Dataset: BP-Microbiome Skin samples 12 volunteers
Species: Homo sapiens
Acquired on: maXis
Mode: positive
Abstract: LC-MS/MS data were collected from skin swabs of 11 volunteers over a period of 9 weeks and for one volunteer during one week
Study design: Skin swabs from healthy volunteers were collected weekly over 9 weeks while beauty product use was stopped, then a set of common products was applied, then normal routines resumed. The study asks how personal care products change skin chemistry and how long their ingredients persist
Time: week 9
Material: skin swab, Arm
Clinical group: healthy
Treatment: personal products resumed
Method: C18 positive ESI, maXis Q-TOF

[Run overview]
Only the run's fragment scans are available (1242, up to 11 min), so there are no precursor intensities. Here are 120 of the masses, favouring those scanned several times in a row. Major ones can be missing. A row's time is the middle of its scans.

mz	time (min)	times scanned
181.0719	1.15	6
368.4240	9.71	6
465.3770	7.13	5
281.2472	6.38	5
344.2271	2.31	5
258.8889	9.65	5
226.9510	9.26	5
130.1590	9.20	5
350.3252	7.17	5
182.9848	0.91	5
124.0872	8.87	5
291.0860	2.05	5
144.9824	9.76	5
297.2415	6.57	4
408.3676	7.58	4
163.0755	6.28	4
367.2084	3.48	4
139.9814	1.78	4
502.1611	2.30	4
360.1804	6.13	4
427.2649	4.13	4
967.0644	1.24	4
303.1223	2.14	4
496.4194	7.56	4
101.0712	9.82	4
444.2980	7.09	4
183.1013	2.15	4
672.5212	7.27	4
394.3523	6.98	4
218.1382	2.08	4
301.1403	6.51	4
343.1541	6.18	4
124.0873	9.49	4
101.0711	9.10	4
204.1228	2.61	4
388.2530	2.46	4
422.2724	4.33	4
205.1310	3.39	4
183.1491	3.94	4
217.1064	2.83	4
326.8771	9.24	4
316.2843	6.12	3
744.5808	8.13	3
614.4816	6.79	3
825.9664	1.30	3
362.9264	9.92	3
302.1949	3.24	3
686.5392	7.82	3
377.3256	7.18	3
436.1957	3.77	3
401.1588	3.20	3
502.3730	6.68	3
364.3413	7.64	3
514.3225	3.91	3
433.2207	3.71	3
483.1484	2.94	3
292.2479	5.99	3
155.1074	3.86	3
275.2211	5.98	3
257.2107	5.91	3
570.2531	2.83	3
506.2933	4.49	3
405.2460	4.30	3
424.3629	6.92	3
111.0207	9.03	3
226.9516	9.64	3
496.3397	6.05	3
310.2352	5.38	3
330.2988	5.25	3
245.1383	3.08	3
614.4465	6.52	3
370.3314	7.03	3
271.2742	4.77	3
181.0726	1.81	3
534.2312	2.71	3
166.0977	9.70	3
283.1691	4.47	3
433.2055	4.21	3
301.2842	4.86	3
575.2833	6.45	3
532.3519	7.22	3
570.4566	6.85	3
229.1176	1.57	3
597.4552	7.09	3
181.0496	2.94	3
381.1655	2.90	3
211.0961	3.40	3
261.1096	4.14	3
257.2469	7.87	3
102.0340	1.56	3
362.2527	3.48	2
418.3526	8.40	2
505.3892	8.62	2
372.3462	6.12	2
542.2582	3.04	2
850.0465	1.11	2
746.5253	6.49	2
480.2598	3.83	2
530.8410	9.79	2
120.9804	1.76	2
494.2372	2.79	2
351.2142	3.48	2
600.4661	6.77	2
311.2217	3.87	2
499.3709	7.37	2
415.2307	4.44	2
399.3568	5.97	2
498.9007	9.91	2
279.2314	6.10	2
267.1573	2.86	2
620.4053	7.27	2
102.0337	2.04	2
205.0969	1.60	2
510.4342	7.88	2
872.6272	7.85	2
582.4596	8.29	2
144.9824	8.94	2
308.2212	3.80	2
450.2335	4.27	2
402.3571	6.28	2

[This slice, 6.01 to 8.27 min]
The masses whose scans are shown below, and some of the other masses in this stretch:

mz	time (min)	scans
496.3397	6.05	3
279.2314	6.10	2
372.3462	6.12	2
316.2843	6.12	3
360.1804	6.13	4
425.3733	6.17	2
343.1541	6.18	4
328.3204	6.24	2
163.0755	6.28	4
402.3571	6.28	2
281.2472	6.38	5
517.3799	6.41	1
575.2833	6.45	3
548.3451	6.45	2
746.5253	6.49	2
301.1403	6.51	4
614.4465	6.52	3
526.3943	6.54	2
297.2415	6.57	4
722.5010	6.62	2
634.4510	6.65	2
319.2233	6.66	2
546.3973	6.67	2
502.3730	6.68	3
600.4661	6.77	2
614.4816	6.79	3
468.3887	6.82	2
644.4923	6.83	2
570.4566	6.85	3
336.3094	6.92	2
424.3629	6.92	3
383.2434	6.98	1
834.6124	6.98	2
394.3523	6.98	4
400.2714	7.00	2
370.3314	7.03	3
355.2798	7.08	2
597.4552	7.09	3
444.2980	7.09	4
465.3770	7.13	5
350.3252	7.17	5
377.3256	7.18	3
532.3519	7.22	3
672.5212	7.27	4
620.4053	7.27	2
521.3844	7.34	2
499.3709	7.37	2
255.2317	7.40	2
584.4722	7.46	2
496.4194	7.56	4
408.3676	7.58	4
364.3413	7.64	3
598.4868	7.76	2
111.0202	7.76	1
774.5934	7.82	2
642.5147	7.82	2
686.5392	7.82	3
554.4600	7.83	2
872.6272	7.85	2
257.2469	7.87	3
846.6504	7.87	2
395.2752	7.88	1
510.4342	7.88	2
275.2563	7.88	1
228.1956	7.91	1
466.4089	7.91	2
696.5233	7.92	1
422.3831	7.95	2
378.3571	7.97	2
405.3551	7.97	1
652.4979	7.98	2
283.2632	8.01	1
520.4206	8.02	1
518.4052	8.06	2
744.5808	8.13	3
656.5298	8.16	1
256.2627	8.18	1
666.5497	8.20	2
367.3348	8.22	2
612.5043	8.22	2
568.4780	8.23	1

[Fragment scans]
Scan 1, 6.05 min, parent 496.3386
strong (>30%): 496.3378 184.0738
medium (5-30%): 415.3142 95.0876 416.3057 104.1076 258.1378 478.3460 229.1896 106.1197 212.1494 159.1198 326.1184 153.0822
LPC 16:0, C24H50NO7P, [M+H]+; lysophosphatidylcholine by its class-specific fragments.
Peak formulas, by exact mass: 496.3378 = C24H51NO7P+ precursor; 104.1076 = C5H14NO+

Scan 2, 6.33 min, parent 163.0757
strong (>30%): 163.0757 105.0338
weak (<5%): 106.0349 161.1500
Ion formula C10H11O2+; adduct and structure open. Possibly formed in the source.
Peak formulas, by exact mass: 163.0757 = C10H11O2+ precursor; 105.0338 = C7H5O+ loss of C3H6O

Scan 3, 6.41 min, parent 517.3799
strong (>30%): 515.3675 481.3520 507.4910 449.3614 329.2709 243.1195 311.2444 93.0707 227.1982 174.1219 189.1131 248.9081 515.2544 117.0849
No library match. No confident formula. Small ions: 174.1219 C7H16N3O2+, 93.0707 C7H9+.

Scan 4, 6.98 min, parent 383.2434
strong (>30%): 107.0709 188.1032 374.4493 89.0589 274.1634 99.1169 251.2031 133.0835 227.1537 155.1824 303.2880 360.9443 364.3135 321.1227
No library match. No confident formula. Losses from the precursor: SO3 to 303.2880, C5H8O4 to 251.2031. Small ions: 99.1169 C7H15+, 89.0589 C4H9O2+. Possible markers: 89.0589 (polyethylene glycol unit).

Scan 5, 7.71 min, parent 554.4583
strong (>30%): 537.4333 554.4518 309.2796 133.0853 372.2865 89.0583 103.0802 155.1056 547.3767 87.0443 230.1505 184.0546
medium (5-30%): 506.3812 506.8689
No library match. No confident formula. Losses from the precursor: NH3 to 537.4333. Small ions: 89.0583 C4H9O2+, 87.0443 C4H7O2+. Possible markers: 89.0583 (polyethylene glycol unit).

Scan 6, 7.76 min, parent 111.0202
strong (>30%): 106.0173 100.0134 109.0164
Ion formula probably C2H8O3P+. A better scan would help confirm this. Some main peaks are unassigned, so the spectrum may be mixed.

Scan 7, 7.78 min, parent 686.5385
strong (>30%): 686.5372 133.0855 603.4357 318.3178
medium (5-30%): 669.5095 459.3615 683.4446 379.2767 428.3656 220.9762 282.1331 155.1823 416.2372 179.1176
Ion formula probably C35H76NO11+. A better scan would help confirm this. Some main peaks are unassigned, so the spectrum may be mixed.

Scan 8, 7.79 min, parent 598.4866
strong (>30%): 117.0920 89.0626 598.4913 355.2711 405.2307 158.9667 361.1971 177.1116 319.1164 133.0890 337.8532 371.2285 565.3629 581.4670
Ion formula probably C31H68NO9+. A better scan would help confirm this. Some main peaks are unassigned, so the spectrum may be mixed.

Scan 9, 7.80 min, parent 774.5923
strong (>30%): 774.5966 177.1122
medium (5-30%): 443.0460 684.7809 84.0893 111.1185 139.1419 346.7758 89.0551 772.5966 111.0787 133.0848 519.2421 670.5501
Ion formula probably C39H84NO13+. A better scan would help confirm this.

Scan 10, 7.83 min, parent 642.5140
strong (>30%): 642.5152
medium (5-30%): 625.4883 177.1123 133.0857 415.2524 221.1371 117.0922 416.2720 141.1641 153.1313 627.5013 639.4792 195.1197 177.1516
Ion formula probably C33H72NO10+.
Peak formulas, by exact mass: 642.5152 = C33H72NO10+ precursor; 625.4883 = C33H69O10+ loss of NH3; 415.2524 = C18H39O10+; 221.1371 = C10H21O5+; 177.1123 = C8H17O4+; 141.1641 = C10H21+; 133.0857 = C6H13O3+; 117.0922 = C6H13O2+

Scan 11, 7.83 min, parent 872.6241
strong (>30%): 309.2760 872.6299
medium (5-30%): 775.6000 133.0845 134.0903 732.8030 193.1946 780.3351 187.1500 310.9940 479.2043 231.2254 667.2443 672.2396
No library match. No confident formula.

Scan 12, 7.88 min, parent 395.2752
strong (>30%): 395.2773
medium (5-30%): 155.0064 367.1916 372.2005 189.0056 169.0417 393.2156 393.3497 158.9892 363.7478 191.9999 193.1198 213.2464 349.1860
Ion formula probably C21H40NaO5+. This ion alone may not settle the call. Some main peaks are unassigned, so the spectrum may be mixed.

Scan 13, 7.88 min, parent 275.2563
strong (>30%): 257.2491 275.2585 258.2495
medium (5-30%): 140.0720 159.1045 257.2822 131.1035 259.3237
Ion formula probably C16H35O3+. A better scan would help confirm this.

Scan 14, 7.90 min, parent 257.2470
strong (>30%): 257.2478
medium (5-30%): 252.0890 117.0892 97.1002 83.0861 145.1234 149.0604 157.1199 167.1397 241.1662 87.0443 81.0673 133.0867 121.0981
Ion formula C16H33O2+; adduct and structure open.

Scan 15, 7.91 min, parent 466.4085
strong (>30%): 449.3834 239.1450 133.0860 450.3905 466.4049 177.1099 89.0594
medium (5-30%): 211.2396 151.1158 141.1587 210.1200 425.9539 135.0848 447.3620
Ion formula probably C25H56NO6+. This ion alone may not settle the call. Some main peaks are unassigned, so the spectrum may be mixed.

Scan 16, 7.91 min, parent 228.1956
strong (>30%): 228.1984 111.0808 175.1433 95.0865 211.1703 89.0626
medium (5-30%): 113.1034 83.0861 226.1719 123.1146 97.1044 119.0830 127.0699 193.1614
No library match. No confident formula. Small ions: 95.0865 C7H11+, 83.0861 C6H11+.

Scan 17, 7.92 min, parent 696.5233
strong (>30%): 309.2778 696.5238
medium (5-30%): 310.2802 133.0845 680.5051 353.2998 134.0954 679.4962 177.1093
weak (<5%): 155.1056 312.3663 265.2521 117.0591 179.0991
[M+NH4]+ of C36H70O11; a weak lead is CCCCCCCCC=CCCCCCCCC(=O)OCCOCCOCCOCCOCCOCCOCCOCCOCCO or something close to it. Class: Fatty Acyls. A better scan would help confirm this.
Peak formulas, by exact mass: 696.5238 = C36H74NO11+ precursor; 679.4962 = C36H71O11+ loss of NH3; 309.2778 = C20H37O2+; 265.2521 = C18H33O+; 155.1056 = C9H15O2+; 133.0845 = C6H13O3+

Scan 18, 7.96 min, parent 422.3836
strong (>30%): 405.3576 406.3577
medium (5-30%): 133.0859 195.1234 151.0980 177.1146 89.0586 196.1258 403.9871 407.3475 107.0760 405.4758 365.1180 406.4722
Ion formula probably C23H52NO5+. A better scan would help confirm this.
Chance of each structure for C23H48O5 [M+NH4]+: 2-[2-[2-(2-pentadecoxyethoxy)ethoxy]ethoxy]ethanol, CCCCCCCCCCCCCCCOCCOCCOCCOCCO, p=0.24; other, p=0.76
Peak formulas, by exact mass: 405.3576 = C23H49O5+ loss of NH3; 195.1234 = C8H19O5+

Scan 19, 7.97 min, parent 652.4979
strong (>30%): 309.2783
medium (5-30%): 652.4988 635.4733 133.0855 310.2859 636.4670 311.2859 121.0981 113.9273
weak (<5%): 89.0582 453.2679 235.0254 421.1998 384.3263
[M+NH4]+ of C34H66O10; a weak lead is CCCCCCCCC=CCCCCCCCC(=O)OCCOCCOCCOCCOCCOCCOCCOCCO or something close to it. A better scan would help confirm this.
Peak formulas, by exact mass: 652.4988 = C34H70NO10+ precursor; 636.4670 = C33H66NO10+ loss of CH4; 635.4733 = C34H67O10+ loss of NH3; 453.2679 = C21H41O10+ loss of C13H29N; 309.2783 = C20H37O2+

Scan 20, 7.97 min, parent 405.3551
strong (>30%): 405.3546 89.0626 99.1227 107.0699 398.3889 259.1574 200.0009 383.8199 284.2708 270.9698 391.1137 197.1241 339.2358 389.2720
Ion formula probably C23H49O5+. A better scan would help confirm this. Some main peaks are unassigned, so the spectrum may be mixed.

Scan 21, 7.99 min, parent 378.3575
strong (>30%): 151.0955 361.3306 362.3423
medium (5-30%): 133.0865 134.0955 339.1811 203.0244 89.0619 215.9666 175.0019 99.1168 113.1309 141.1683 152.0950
Ion formula probably C21H48NO4+. A better scan would help confirm this.

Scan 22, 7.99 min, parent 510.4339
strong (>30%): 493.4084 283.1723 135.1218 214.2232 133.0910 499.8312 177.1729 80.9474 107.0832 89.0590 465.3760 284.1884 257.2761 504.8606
Ion formula probably C27H60NO7+. A better scan would help confirm this. Some main peaks are unassigned, so the spectrum may be mixed.

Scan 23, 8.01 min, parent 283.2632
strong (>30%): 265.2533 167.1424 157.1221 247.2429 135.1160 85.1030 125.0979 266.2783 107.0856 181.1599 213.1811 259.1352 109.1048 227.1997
Ion formula C18H35O2+; adduct and structure open. Some main peaks are unassigned, so the spectrum may be mixed.

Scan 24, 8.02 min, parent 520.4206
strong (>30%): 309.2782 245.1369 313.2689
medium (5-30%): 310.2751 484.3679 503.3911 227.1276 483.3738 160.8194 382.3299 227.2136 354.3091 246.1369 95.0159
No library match. No confident formula. Losses from the precursor: NH3 to 503.3911.

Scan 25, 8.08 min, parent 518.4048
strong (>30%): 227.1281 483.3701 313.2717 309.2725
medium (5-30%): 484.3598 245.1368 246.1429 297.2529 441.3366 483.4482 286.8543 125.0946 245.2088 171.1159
Ion formula C28H56NO7+; adduct and structure open. A better scan would help confirm this.

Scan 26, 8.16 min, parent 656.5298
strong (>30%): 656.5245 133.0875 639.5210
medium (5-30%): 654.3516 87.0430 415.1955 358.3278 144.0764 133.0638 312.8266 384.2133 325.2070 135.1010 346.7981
Ion formula probably C34H74NO10+. A better scan would help confirm this. Some main peaks are unassigned, so the spectrum may be mixed.

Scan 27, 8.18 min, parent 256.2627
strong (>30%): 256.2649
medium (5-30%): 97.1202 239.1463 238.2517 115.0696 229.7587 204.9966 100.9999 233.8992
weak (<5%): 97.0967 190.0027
Ion formula probably C16H34NO+. A better scan would help confirm this.

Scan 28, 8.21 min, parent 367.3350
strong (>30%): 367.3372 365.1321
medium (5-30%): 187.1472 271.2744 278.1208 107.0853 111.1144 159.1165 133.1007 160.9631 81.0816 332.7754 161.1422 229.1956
Ion formula probably C27H43+. A better scan would help confirm this. Some main peaks are unassigned, so the spectrum may be mixed.

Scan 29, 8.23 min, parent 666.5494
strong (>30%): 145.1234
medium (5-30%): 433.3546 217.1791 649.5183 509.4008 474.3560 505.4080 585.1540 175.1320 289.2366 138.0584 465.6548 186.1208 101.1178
Ion formula probably C36H76NO9+. A better scan would help confirm this.

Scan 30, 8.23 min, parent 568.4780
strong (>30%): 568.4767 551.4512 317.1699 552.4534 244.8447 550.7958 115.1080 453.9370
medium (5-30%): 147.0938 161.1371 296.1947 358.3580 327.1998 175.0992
Ion formula C30H66NO8+; adduct and structure open. A better scan would help confirm this. Some main peaks are unassigned, so the spectrum may be mixed.

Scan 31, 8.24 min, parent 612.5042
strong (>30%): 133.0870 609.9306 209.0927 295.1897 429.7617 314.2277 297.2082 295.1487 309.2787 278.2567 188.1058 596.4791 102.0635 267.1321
Ion formula probably C32H70NO9+. A better scan would help confirm this. Some main peaks are unassigned, so the spectrum may be mixed.

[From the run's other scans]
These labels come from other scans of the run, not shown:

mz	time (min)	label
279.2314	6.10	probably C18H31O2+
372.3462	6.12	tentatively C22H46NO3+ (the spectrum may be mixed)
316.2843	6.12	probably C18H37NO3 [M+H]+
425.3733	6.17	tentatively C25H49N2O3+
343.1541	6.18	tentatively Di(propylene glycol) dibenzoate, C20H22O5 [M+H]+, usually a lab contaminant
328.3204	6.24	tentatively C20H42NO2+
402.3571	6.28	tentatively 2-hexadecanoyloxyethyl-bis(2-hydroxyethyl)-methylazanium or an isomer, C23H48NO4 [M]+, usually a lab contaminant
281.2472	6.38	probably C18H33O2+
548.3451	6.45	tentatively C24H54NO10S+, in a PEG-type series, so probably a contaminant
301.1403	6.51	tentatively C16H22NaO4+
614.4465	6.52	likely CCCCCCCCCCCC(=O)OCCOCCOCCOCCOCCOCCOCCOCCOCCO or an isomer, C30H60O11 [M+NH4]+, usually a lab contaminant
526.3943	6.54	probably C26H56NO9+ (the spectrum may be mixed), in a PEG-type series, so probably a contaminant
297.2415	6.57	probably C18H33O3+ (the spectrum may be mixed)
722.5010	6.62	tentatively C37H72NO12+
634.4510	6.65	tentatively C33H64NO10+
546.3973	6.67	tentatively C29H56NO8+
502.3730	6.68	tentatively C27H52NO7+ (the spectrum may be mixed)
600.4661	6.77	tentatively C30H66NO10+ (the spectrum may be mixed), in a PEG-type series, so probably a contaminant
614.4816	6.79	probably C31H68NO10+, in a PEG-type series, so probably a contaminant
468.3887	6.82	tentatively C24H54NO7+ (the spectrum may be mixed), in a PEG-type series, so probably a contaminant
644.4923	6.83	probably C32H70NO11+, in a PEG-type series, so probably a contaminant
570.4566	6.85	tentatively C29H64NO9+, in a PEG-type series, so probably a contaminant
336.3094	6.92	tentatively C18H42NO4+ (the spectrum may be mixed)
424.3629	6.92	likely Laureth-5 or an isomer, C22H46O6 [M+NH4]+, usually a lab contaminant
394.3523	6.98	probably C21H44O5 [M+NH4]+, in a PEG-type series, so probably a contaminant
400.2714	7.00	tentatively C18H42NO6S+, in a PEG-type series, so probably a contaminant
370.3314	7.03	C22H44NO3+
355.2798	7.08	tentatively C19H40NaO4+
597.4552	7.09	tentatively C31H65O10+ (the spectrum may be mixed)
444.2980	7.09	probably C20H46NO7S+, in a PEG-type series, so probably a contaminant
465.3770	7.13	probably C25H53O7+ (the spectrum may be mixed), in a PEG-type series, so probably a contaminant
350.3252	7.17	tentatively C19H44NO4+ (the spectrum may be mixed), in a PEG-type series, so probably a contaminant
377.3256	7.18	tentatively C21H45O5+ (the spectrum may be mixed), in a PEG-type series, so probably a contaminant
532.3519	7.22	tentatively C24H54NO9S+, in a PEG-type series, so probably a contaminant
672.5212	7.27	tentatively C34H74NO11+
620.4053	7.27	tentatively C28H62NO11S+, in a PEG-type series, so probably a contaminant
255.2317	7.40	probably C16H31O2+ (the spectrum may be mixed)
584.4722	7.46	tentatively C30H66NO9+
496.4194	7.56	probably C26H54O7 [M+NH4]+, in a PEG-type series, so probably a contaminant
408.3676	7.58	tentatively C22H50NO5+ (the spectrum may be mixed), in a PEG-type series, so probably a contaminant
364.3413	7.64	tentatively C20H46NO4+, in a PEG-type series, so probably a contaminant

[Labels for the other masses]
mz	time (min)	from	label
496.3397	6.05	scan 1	LPC 16:0, C24H50NO7P [M+H]+
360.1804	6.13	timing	probably [M+NH4]+ of the molecule that gives 343.1541 (tentatively Di(propylene glycol) dibenzoate), usually a lab contaminant
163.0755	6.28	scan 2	C10H11O2+
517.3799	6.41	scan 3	unassigned
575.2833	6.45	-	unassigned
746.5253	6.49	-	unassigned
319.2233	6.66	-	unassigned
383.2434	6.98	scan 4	unassigned
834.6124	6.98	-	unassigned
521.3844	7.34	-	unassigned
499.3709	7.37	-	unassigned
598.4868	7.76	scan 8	tentatively C31H68NO9+ (the spectrum may be mixed), in a PEG-type series, so probably a contaminant
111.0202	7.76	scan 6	tentatively C2H8O3P+ (the spectrum may be mixed)
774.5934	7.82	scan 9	tentatively C39H84NO13+
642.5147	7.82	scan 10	tentatively C33H72NO10+, in a PEG-type series, so probably a contaminant
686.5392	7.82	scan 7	tentatively C35H76NO11+ (the spectrum may be mixed), in a PEG-type series, so probably a contaminant
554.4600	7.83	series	probably a PEG-type polymer or detergent, in a series 44.026 Da apart in neutral mass
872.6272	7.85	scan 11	unassigned
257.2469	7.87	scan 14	probably C16H33O2+
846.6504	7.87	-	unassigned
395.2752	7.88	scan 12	tentatively C21H40NaO5+ (the spectrum may be mixed)
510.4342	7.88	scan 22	tentatively C27H60NO7+ (the spectrum may be mixed), in a PEG-type series, so probably a contaminant
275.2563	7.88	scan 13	tentatively C16H35O3+
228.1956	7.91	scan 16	unassigned
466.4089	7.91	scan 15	tentatively C25H56NO6+ (the spectrum may be mixed), in a PEG-type series, so probably a contaminant
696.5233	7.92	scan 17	tentatively CCCCCCCCC=CCCCCCCCC(=O)OCCOCCOCCOCCOCCOCCOCCOCCOCCO or an isomer, C36H70O11 [M+NH4]+, usually a lab contaminant
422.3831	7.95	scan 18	tentatively C23H52NO5+, in a PEG-type series, so probably a contaminant
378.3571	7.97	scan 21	tentatively C21H48NO4+, in a PEG-type series, so probably a contaminant
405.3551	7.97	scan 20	tentatively C23H49O5+ (the spectrum may be mixed)
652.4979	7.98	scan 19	tentatively CCCCCCCCC=CCCCCCCCC(=O)OCCOCCOCCOCCOCCOCCOCCOCCO or an isomer, C34H66O10 [M+NH4]+, usually a lab contaminant
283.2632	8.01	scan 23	probably C18H35O2+ (the spectrum may be mixed)
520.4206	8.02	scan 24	unassigned
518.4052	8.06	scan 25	probably C28H56NO7+
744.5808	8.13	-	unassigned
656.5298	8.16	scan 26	tentatively C34H74NO10+ (the spectrum may be mixed)
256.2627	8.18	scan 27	tentatively C16H34NO+
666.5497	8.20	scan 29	tentatively C36H76NO9+
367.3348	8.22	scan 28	tentatively C27H43+ (the spectrum may be mixed)
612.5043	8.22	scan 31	tentatively C32H70NO9+ (the spectrum may be mixed)
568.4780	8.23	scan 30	probably C30H66NO8+ (the spectrum may be mixed)

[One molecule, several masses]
- At 6.18 min, 2 masses probably come from one molecule, tentatively Di(propylene glycol) dibenzoate (C20H22O5), usually a lab contaminant: 343.1541 [M+H]+ and 360.1804 [M+NH4]+.